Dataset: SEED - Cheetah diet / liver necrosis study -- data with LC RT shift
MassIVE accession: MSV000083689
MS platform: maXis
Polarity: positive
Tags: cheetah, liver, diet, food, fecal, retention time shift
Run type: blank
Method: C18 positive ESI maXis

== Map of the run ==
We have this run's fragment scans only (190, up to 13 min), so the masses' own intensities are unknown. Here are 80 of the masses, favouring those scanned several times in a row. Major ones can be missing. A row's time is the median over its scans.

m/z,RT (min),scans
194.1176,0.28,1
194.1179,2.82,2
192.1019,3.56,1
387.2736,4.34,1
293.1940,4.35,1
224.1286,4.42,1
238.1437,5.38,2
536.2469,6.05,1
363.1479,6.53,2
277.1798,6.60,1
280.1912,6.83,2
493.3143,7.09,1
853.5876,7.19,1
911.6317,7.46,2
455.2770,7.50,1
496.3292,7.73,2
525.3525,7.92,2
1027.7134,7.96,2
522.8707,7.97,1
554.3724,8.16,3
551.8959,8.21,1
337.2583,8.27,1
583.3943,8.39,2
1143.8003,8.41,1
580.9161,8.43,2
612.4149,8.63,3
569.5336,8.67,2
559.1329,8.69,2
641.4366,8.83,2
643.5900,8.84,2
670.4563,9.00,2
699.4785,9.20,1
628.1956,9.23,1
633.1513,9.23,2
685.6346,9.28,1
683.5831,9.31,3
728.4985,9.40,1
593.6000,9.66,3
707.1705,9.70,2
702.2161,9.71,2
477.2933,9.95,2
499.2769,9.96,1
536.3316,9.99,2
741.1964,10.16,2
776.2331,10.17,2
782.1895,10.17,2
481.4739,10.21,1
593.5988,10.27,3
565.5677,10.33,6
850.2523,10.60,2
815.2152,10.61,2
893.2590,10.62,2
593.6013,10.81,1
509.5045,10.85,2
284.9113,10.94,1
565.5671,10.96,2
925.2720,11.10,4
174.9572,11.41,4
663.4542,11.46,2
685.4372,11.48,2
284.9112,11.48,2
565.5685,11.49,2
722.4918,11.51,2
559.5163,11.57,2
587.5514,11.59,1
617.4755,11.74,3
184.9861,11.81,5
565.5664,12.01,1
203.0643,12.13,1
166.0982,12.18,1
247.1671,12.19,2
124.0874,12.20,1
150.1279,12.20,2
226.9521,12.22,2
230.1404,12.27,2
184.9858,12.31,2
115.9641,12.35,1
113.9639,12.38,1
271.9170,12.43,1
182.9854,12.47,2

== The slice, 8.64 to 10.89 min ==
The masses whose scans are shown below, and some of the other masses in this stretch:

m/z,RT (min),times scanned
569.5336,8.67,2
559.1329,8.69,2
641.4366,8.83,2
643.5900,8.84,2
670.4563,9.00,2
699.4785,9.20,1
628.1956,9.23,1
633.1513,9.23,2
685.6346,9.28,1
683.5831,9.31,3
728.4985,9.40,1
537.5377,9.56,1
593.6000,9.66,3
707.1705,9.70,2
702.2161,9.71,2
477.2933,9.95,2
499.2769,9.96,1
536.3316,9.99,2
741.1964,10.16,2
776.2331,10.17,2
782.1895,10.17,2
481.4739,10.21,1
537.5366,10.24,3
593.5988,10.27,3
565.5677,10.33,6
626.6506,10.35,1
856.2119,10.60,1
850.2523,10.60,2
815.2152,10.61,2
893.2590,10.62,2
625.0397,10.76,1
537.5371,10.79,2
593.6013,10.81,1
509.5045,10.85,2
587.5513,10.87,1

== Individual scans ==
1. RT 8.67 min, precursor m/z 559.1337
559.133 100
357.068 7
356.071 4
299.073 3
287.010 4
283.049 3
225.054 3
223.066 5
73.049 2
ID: Reads as siloxane background ion. A better scan would help confirm this.

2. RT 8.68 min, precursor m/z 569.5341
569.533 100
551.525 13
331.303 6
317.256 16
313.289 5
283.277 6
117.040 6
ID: Reads as inorganic or metal-containing ion. A better scan would help confirm this.

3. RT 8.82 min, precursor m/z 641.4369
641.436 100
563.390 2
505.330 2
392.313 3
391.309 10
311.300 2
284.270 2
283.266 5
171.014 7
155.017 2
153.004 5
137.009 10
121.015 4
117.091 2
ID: Precursor loses C6H6 to 563.390. Small ions: 117.091 C6H13O2+.

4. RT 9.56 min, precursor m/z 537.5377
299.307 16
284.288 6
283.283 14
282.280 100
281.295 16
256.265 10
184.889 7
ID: [M+H]+ of C34H68N2O2; probably N-[2-(hexadecanoylamino)ethyl]hexadecanamide, CCCCCCCCCCCCCCCC(=O)NCCNC(=O)CCCCCCCCCCCCCCC or a near isomer. Class: Fatty Acyls.
Annotated peaks: 281.295 C18H37N2+; 282.280 C18H36NO+; 299.307 C18H39N2O+

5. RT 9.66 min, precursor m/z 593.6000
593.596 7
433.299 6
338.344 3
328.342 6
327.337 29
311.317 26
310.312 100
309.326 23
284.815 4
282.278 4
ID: [M+H]+ of C38H76N2O2; probably CCCCCCCCCCCCCCCCCC(=O)NCCNC(=O)CCCCCCCCCCCCCCCCC or a near isomer. Class: Fatty Acyls.
Annotated peaks: 282.278 C18H36NO+; 309.326 C20H41N2+; 310.312 C20H40NO+; 327.337 C20H43N2O+; 593.596 precursor

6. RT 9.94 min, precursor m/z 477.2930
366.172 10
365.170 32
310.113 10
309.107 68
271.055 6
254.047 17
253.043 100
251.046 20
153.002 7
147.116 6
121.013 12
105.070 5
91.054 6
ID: Small ions: 105.070 C8H9+, 91.054 C7H7+.

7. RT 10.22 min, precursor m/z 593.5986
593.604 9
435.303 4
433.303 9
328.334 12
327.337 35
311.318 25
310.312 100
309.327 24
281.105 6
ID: Ion formula C38H77N2O2+; adduct and structure open.

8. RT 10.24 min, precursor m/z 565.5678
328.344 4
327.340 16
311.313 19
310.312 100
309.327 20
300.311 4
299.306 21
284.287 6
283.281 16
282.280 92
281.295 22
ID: Ion formula probably C36H73N2O2+. The call may need more than this one scan.
Annotated peaks: 281.295 C18H37N2+; 282.280 C18H36NO+; 299.306 C18H39N2O+; 309.327 C20H41N2+
Candidates for C36H72N2O2 [M+H]+, with the chance of each: N-[2-(hexadecanoylamino)ethyl]octadecanamide, CCCCCCCCCCCCCCCCCC(=O)NCCNC(=O)CCCCCCCCCCCCCCC, p=11%; CCCCCCCCCCCCCCCC(=O)NCCN(CC)C(=O)CCCCCCCCCCCCCCC (in silico), p=5%; something else, p=84%

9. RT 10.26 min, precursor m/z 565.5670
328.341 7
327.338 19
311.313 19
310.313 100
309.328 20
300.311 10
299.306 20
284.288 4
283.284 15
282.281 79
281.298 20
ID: Ion formula probably C36H73N2O2+. The call may need more than this one scan.

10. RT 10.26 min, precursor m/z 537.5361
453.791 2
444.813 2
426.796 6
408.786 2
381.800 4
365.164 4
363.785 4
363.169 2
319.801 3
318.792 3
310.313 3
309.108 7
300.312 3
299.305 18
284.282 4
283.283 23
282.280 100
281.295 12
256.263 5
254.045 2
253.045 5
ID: [M+H]+ of C34H68N2O2; a weak lead is N-[2-(hexadecanoylamino)ethyl]hexadecanamide, CCCCCCCCCCCCCCCC(=O)NCCNC(=O)CCCCCCCCCCCCCCC or something close to it. Class: Fatty Acyls.
Annotated peaks: 256.263 C16H34NO+; 281.295 C18H37N2+; 282.280 C18H36NO+; 299.305 C18H39N2O+

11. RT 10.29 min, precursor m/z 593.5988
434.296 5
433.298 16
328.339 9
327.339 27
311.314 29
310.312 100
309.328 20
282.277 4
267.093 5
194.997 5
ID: Ion formula probably C38H77N2O2+. The call may need more than this one scan.

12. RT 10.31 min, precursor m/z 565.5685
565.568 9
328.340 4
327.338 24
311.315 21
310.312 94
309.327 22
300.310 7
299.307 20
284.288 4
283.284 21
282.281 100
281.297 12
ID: [M+H]+ of C36H72N2O2; probably N-[2-(hexadecanoylamino)ethyl]octadecanamide, CCCCCCCCCCCCCCCCCC(=O)NCCNC(=O)CCCCCCCCCCCCCCC or a near isomer. Class: Fatty Acyls.
Annotated peaks: 282.281 C18H36NO+; 299.307 C18H39N2O+; 309.327 C20H41N2+; 310.312 C20H40NO+; 327.338 C20H43N2O+; 565.568 precursor

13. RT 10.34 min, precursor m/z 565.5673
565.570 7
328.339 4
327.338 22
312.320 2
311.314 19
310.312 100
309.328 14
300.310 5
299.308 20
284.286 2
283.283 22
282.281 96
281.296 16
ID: [M+H]+ of C36H72N2O2; probably N-[2-(hexadecanoylamino)ethyl]octadecanamide, CCCCCCCCCCCCCCCCCC(=O)NCCNC(=O)CCCCCCCCCCCCCCC or a near isomer. Class: Fatty Acyls.
Annotated peaks: 281.296 C18H37N2+; 282.281 C18H36NO+; 310.312 C20H40NO+; 327.338 C20H43N2O+; 565.570 precursor

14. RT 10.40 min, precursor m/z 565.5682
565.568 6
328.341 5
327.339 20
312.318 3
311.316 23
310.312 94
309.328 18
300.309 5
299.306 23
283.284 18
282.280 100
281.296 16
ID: [M+H]+ of C36H72N2O2; probably N-[2-(hexadecanoylamino)ethyl]octadecanamide, CCCCCCCCCCCCCCCCCC(=O)NCCNC(=O)CCCCCCCCCCCCCCC or a near isomer. Class: Fatty Acyls.
Annotated peaks: 281.296 C18H37N2+; 282.280 C18H36NO+; 299.306 C18H39N2O+; 310.312 C20H40NO+; 565.568 precursor

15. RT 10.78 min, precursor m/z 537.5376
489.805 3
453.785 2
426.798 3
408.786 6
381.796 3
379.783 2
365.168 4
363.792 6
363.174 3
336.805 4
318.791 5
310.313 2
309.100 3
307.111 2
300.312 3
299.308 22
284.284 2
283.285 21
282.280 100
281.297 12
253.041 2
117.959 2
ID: [M+H]+ of C34H68N2O2; a weak lead is N-[2-(hexadecanoylamino)ethyl]hexadecanamide, CCCCCCCCCCCCCCCC(=O)NCCNC(=O)CCCCCCCCCCCCCCC or something close to it. Class: Fatty Acyls. A better scan would help confirm this.
Annotated peaks: 282.280 C18H36NO+

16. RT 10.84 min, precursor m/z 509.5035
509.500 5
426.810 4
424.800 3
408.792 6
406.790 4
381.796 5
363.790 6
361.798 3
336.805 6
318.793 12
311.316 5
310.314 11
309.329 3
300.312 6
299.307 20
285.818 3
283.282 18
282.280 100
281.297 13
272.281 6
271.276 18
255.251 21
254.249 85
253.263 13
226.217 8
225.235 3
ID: [M+H]+ of C32H64N2O2; a weak lead is N-[2-(tetradecanoylamino)ethyl]hexadecanamide, CCCCCCCCCCCCCCCC(=O)NCCNC(=O)CCCCCCCCCCCCC or something close to it. A better scan would help confirm this.
Annotated peaks: 226.217 C14H28NO+; 253.263 C16H33N2+; 254.249 C16H32NO+; 282.280 C18H36NO+; 509.500 precursor

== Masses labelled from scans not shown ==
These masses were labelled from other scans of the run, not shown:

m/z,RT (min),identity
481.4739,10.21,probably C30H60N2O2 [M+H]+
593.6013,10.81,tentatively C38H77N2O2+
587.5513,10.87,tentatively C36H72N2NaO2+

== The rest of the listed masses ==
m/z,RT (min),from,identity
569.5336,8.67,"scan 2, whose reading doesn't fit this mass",unassigned
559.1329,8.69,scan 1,probably a siloxane background ion
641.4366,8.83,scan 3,unassigned
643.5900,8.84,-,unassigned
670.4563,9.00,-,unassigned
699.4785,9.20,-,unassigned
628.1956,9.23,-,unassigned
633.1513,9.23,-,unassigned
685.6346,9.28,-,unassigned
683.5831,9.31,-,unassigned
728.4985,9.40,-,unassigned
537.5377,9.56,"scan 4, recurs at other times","likely N-[2-(hexadecanoylamino)ethyl]hexadecanamide or an isomer, C34H68N2O2 [M+H]+, usually a lab contaminant (perhaps background, or a peak's tail)"
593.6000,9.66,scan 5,"likely CCCCCCCCCCCCCCCCCC(=O)NCCNC(=O)CCCCCCCCCCCCCCCCC or an isomer, C38H76N2O2 [M+H]+, usually a lab contaminant"
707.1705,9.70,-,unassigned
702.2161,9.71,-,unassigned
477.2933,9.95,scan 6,unassigned
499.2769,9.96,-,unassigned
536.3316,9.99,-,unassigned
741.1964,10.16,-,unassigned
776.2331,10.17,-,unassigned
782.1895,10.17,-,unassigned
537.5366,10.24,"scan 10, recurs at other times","tentatively N-[2-(hexadecanoylamino)ethyl]hexadecanamide or an isomer, C34H68N2O2 [M+H]+, usually a lab contaminant (perhaps background, or a peak's tail)"
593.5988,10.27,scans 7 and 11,probably C38H77N2O2+
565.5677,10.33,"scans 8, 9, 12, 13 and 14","likely N-[2-(hexadecanoylamino)ethyl]octadecanamide or an isomer, C36H72N2O2 [M+H]+, usually a lab contaminant"
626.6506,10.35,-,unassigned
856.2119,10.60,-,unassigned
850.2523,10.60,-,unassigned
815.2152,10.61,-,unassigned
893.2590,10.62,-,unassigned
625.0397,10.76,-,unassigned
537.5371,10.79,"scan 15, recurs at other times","tentatively N-[2-(hexadecanoylamino)ethyl]hexadecanamide or an isomer, C34H68N2O2 [M+H]+, usually a lab contaminant (perhaps background, or a peak's tail)"
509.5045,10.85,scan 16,"tentatively N-[2-(tetradecanoylamino)ethyl]hexadecanamide or an isomer, C32H64N2O2 [M+H]+, usually a lab contaminant"